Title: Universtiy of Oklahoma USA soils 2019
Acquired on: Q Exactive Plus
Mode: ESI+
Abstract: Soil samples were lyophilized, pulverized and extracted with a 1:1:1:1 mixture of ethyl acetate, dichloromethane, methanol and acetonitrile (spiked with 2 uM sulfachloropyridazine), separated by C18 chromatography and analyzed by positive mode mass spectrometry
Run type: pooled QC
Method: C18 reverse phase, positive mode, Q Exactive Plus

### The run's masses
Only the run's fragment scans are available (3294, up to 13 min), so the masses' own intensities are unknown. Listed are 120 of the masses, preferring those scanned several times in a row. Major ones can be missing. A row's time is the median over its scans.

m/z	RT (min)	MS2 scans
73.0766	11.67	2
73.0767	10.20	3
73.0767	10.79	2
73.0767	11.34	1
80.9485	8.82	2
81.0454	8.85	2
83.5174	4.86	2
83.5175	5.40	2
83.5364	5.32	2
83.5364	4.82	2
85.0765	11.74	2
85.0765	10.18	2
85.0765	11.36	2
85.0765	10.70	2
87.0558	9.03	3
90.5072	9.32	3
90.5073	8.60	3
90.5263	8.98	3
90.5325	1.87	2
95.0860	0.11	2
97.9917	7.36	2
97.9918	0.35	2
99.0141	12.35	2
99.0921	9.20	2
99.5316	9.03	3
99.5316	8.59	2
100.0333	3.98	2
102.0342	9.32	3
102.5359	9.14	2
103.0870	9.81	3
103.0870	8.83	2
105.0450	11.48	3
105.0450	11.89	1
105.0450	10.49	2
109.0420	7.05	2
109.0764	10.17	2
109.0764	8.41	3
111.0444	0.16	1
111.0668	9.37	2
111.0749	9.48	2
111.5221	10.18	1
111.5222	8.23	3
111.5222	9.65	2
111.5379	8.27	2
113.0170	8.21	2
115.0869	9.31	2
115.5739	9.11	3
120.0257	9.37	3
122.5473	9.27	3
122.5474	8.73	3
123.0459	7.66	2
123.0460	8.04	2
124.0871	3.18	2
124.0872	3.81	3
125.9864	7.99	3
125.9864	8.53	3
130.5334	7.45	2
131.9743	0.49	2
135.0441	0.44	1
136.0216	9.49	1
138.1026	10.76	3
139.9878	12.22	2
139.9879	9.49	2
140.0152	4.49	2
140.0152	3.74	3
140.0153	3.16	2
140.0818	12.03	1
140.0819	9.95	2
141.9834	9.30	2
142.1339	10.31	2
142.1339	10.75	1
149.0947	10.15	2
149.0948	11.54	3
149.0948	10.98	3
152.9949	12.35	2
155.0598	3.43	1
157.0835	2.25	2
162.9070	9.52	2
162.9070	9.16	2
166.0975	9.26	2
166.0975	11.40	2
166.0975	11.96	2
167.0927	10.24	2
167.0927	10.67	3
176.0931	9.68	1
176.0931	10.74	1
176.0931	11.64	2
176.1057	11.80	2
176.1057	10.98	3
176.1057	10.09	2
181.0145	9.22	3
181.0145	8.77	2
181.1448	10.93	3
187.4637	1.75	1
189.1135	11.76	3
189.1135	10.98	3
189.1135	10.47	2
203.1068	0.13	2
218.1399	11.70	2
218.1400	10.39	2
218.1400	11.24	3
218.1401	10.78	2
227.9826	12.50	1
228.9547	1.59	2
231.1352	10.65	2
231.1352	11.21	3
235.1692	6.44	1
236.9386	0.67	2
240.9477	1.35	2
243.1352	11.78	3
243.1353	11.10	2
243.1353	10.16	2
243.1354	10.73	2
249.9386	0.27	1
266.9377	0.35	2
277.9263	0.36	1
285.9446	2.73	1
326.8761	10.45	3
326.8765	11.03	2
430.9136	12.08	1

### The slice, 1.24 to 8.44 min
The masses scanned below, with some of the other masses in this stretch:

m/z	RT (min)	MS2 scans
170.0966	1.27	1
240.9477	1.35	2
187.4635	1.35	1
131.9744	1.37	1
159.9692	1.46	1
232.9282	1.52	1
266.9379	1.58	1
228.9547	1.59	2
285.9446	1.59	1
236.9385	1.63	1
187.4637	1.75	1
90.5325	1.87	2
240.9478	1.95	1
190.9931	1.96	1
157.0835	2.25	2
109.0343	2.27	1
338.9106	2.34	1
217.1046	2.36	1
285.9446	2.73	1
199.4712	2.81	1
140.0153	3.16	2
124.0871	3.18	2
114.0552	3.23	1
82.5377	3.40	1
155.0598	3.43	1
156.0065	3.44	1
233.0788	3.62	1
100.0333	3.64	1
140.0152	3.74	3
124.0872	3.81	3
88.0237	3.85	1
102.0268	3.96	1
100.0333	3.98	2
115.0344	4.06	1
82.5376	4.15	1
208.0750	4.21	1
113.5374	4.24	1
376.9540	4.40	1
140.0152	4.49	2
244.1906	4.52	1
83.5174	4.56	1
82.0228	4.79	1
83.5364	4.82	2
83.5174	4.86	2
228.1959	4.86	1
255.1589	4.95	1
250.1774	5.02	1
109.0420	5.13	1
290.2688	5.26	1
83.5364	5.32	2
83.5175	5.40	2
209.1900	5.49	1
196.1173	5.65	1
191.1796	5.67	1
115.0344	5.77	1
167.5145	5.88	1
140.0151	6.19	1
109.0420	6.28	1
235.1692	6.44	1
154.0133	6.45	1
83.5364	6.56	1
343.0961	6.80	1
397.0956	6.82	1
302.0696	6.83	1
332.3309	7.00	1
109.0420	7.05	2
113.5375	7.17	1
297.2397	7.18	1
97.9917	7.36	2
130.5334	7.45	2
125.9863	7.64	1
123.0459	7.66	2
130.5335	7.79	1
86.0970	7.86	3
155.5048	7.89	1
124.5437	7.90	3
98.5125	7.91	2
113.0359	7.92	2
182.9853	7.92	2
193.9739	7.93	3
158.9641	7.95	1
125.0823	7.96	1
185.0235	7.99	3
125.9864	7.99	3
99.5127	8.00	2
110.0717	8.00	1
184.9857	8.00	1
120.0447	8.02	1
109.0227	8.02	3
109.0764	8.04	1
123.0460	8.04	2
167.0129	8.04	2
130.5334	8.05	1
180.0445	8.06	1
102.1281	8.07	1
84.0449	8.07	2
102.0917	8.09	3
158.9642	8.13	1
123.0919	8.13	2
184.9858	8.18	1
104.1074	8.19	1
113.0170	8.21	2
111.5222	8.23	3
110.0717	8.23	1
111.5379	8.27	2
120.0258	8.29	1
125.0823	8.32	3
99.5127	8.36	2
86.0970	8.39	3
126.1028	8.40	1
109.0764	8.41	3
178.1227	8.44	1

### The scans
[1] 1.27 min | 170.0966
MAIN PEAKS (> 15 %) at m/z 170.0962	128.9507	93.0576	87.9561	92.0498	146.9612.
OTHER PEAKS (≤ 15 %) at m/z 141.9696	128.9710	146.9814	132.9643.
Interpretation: Composition C12H12N+; not identified further.

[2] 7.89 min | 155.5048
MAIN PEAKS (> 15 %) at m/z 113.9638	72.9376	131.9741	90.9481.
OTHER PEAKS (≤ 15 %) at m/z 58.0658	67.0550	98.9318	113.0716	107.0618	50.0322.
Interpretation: Reads as inorganic or metal-containing ion.

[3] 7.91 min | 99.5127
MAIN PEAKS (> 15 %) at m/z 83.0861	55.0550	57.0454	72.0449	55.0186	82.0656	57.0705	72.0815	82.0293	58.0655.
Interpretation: Unknown.

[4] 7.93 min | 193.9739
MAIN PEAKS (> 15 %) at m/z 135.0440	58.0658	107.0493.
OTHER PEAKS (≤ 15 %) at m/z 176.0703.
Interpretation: Unknown.

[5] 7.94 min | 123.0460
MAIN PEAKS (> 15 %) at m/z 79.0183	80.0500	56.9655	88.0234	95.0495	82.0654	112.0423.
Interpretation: Small ions: 95.0495 C6H7O+, 79.0183 C5H3O+.

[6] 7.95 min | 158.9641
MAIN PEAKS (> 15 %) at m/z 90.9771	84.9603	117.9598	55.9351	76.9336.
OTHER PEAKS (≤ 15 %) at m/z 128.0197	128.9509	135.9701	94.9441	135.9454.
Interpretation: Reads as salt cluster ion.

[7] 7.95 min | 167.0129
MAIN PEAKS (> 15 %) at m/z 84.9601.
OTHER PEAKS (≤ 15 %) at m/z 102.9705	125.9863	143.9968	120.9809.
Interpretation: Reads as inorganic or metal-containing ion.

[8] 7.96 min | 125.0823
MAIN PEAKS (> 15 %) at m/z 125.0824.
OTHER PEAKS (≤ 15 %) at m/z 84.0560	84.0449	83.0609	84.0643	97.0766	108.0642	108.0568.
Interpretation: Small ions: 97.0766 C5H9N2+, 84.0449 C4H6NO+, 83.0609 C4H7N2+.

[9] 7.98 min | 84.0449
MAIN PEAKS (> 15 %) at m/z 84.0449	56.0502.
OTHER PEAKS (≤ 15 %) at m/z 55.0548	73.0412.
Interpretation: Likely formula C4H5NO ([M+H]+, ion C4H6NO+). This scan alone may not settle the call.
Fragment ions:
- 84.0449 precursor
- 56.0502 C3H6N+ loss of CO

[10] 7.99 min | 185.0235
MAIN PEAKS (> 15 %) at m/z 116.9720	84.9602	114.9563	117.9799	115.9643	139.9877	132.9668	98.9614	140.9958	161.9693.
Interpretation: Reads as inorganic or metal-containing ion.

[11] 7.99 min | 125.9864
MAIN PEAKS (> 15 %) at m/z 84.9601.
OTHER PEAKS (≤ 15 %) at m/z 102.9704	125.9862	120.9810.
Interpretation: Reads as calcium adduct ion (CaC3H4NO2+).

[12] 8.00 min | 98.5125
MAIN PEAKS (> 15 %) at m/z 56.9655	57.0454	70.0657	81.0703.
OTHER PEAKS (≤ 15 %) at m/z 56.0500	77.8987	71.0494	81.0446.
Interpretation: Unassigned.

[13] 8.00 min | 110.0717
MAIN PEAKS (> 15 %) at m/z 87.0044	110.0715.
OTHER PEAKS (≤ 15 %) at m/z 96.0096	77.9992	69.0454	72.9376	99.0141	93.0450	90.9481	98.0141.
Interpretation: Likely formula C5H7N3 ([M+H]+, ion C5H8N3+). Much of the strong signal is not assigned to this ion.

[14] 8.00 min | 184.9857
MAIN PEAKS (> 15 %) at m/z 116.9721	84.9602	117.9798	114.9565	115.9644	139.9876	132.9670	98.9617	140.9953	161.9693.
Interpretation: Reads as inorganic or metal-containing ion.

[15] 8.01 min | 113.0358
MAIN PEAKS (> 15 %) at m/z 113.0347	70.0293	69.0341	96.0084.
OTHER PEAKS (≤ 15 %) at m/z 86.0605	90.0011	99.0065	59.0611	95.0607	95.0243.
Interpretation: Mass differences fit NH3 to 96.0084, HNCO to 70.0293. Small ions: 96.0084 C4H2NO2+, 95.0243 C4H3N2O+, 70.0293 C3H4NO+, 69.0341 C4H5O+.

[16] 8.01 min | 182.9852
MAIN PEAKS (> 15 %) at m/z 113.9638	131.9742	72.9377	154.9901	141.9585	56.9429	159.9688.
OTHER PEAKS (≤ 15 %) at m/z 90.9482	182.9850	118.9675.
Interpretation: Reads as inorganic or metal-containing ion.

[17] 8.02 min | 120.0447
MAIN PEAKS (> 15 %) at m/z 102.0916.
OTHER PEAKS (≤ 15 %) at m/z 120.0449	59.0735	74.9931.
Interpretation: Best ion formula, uncertain: C7H6NO+.

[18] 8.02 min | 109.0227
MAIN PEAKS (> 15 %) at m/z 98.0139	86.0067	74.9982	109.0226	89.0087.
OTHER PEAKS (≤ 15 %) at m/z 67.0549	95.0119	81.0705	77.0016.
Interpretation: No annotation.

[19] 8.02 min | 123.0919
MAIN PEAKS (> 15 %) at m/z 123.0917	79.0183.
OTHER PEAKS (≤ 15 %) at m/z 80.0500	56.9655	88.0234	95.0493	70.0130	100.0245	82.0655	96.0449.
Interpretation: Composition C7H11N2+; not identified further. This scan alone may not settle the call.

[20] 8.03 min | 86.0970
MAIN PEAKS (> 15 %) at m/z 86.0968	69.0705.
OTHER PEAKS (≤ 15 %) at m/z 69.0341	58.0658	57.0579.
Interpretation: Likely formula C5H11N ([M+H]+, ion C5H12N+).
Candidates for C5H11N [M+H]+, with the chance of each:
- Piperidine, C1CCNCC1 0.40
- 3-methylbutan-1-imine, CC(C)CC=N 0.10
- 2-methylbutan-1-imine, CCC(C)C=N 0.04
- something else 0.46
Fragment ions:
- 86.0968 precursor
- 69.0705 C5H9+ loss of NH3
- 58.0658 C3H8N+ loss of C2H4

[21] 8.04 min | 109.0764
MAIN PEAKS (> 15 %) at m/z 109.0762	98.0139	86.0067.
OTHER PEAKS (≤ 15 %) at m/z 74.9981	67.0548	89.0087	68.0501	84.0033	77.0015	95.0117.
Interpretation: Likely formula C6H8N2 ([M+H]+, ion C6H9N2+).

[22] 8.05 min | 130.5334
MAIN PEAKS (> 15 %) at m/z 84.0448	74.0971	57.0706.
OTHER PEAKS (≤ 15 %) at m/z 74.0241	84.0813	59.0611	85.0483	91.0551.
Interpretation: Not annotated.

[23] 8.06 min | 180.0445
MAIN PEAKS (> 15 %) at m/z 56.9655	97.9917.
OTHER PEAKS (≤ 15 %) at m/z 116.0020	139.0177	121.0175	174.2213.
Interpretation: Reads as calcium adduct ion (CaC6H10N3O+).

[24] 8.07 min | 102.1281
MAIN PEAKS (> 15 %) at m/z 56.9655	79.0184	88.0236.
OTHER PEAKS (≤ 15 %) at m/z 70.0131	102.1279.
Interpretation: Best ion formula, uncertain: C6H16N+. This spectrum alone may not be enough to confirm it. Much of the strong signal is not assigned to this ion.

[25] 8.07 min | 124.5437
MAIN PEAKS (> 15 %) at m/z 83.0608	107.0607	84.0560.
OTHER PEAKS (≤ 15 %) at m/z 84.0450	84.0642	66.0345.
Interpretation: Unassigned.

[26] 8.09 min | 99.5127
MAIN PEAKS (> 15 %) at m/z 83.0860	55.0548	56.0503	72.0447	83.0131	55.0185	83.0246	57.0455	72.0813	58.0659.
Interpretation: No annotation.

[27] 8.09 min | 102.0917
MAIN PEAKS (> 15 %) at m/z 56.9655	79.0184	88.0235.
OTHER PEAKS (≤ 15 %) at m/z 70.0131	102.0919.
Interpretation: Best ion formula, uncertain: C5H12NO+. This spectrum alone may not be enough to confirm it. Much of the strong signal is not assigned to this ion.

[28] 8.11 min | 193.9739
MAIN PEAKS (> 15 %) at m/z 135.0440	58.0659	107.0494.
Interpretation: Unknown.

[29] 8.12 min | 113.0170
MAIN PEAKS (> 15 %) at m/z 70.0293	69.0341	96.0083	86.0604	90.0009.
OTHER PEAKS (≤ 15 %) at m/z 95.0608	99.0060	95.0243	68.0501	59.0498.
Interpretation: No confident match or formula.

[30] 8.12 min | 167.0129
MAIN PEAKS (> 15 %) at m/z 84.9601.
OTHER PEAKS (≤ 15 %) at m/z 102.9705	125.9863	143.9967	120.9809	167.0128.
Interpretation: Reads as inorganic or metal-containing ion.

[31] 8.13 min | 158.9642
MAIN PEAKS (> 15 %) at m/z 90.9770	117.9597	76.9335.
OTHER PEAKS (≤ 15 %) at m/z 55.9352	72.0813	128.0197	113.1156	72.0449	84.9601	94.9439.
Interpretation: Reads as salt cluster ion.

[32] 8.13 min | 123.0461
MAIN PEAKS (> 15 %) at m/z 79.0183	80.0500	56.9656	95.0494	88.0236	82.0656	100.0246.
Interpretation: Small ions: 95.0494 C6H7O+, 79.0183 C5H3O+.

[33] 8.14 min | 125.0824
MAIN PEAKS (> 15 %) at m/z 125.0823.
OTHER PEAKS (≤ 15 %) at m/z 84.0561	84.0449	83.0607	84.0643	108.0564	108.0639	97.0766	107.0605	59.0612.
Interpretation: Small ions: 84.0449 C4H6NO+, 83.0607 C4H7N2+.

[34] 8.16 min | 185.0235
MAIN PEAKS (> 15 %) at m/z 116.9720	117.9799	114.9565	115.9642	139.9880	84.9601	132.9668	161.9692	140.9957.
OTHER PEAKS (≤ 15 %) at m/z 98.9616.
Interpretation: Reads as inorganic or metal-containing ion.

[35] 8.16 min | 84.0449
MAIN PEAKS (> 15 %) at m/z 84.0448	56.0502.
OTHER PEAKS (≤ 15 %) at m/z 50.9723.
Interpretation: Composition C4H6NO+; not identified further. This scan alone may not settle the call.
Fragment ions:
- 84.0448 precursor
- 56.0502 C3H6N+ loss of CO

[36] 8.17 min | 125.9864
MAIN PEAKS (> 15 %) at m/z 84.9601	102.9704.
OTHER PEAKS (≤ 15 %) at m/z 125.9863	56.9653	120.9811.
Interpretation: Reads as calcium adduct ion (CaC3H4NO2+).

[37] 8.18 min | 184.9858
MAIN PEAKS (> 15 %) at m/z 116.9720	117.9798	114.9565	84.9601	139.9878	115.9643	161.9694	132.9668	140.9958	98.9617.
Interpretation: Reads as inorganic or metal-containing ion.

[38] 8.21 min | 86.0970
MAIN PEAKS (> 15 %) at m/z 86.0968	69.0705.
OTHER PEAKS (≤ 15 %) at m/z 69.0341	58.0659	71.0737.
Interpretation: Likely formula C5H11N ([M+H]+, ion C5H12N+).
Candidates for C5H11N [M+H]+, with the chance of each:
- Piperidine, C1CCNCC1 0.20
- 3-methylbutan-1-imine, CC(C)CC=N 0.10
- 2-methylbutan-1-imine, CCC(C)C=N 0.04
- something else 0.66
Fragment ions:
- 86.0968 precursor
- 69.0705 C5H9+ loss of NH3
- 58.0659 C3H8N+ loss of C2H4

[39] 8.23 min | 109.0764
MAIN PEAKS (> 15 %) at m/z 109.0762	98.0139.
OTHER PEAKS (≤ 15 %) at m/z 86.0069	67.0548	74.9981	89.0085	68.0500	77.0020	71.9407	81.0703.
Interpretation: Likely formula C6H8N2 ([M+H]+, ion C6H9N2+).

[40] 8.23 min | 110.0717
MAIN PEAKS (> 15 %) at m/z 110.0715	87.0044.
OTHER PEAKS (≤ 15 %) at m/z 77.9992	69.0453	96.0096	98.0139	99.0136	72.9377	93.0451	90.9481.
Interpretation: Likely formula C5H7N3 ([M+H]+, ion C5H8N3+).

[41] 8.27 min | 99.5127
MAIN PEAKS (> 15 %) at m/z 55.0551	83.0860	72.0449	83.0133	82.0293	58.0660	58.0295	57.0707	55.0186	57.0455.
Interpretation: Unknown.

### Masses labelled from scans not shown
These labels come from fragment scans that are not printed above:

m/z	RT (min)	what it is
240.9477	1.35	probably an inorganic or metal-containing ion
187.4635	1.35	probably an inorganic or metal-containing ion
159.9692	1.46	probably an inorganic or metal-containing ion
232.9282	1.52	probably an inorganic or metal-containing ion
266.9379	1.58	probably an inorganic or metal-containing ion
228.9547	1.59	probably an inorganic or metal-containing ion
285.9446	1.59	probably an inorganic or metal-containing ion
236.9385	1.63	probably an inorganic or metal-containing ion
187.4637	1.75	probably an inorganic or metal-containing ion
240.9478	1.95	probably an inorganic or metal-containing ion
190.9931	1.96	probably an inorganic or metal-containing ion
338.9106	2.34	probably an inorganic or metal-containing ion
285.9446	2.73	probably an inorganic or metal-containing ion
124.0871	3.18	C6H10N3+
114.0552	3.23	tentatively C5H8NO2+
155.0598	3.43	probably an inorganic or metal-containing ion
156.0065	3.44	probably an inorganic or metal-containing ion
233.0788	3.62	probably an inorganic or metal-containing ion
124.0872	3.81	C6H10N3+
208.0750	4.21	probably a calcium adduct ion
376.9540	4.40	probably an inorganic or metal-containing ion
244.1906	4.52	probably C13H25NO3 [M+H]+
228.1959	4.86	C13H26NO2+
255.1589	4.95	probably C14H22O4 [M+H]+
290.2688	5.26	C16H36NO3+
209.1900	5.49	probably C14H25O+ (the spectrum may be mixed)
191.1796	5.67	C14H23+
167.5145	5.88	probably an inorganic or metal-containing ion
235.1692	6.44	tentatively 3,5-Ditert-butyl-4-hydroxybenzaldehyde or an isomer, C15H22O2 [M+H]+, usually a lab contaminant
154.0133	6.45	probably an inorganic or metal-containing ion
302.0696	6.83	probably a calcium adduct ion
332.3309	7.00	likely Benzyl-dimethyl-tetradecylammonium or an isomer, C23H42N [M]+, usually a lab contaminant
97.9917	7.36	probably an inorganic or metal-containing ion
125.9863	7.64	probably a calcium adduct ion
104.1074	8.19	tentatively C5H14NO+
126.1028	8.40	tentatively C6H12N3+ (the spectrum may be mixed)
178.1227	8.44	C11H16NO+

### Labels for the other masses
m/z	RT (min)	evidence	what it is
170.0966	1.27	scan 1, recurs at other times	probably C12H12N+ (perhaps background, or a peak's tail)
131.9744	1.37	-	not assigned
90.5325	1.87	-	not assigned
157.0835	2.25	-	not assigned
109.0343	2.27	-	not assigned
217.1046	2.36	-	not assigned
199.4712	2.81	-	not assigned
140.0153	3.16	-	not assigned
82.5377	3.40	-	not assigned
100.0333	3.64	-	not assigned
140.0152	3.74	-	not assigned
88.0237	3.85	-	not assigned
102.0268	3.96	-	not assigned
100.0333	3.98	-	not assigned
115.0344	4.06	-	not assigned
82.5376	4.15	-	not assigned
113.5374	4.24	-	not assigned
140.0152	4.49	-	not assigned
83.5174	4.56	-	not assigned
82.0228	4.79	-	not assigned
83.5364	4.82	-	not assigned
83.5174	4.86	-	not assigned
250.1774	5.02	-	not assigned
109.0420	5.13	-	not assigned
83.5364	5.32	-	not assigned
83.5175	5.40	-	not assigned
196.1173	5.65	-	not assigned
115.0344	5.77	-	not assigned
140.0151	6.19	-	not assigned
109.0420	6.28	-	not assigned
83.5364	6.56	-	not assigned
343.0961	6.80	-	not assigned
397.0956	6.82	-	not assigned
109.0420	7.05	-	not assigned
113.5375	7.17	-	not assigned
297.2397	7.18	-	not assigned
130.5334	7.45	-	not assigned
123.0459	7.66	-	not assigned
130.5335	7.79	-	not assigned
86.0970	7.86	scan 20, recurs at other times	probably C5H11N [M+H]+ (perhaps background, or a peak's tail)
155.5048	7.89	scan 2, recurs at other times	probably an inorganic or metal-containing ion (perhaps background, or a peak's tail)
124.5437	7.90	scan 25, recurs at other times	not assigned (perhaps background, or a peak's tail)
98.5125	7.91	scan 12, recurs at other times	not assigned (perhaps background, or a peak's tail)
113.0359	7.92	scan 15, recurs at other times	not assigned (perhaps background, or a peak's tail)
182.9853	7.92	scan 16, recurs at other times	probably an inorganic or metal-containing ion (perhaps background, or a peak's tail)
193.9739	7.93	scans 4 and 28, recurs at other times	not assigned (perhaps background, or a peak's tail)
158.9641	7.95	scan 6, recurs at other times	probably a salt cluster ion (perhaps background, or a peak's tail)
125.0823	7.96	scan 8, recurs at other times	not assigned (perhaps background, or a peak's tail)
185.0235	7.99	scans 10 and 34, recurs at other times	probably an inorganic or metal-containing ion (perhaps background, or a peak's tail)
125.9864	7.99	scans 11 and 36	probably a calcium adduct ion
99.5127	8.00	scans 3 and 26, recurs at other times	not assigned (perhaps background, or a peak's tail)
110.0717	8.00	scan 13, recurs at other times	probably C5H7N3 [M+H]+ (the spectrum may be mixed) (perhaps background, or a peak's tail)
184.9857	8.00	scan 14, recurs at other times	probably an inorganic or metal-containing ion (perhaps background, or a peak's tail)
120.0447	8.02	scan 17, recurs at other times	tentatively C7H6NO+ (perhaps background, or a peak's tail)
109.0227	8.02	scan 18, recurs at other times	not assigned (perhaps background, or a peak's tail)
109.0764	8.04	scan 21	probably C6H8N2 [M+H]+
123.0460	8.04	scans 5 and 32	not assigned
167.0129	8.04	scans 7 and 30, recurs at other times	probably an inorganic or metal-containing ion (perhaps background, or a peak's tail)
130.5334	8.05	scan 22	not assigned
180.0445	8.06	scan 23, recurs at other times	probably a calcium adduct ion (perhaps background, or a peak's tail)
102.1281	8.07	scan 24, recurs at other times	tentatively C6H16N+ (the spectrum may be mixed) (perhaps background, or a peak's tail)
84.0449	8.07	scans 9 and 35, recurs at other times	probably C4H5NO [M+H]+ (perhaps background, or a peak's tail)
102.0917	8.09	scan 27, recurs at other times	tentatively C5H12NO+ (the spectrum may be mixed) (perhaps background, or a peak's tail)
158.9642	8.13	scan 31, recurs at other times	probably a salt cluster ion (perhaps background, or a peak's tail)
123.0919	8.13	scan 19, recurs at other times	probably C7H11N2+ (perhaps background, or a peak's tail)
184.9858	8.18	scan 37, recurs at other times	probably an inorganic or metal-containing ion (perhaps background, or a peak's tail)
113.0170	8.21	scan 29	not assigned
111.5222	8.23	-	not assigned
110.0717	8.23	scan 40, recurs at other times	probably C5H7N3 [M+H]+ (perhaps background, or a peak's tail)
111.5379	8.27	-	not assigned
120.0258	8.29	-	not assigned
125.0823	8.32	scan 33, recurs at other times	not assigned (perhaps background, or a peak's tail)
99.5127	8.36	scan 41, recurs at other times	not assigned (perhaps background, or a peak's tail)
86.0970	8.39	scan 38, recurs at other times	probably C5H11N [M+H]+ (perhaps background, or a peak's tail)
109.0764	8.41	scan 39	probably C6H8N2 [M+H]+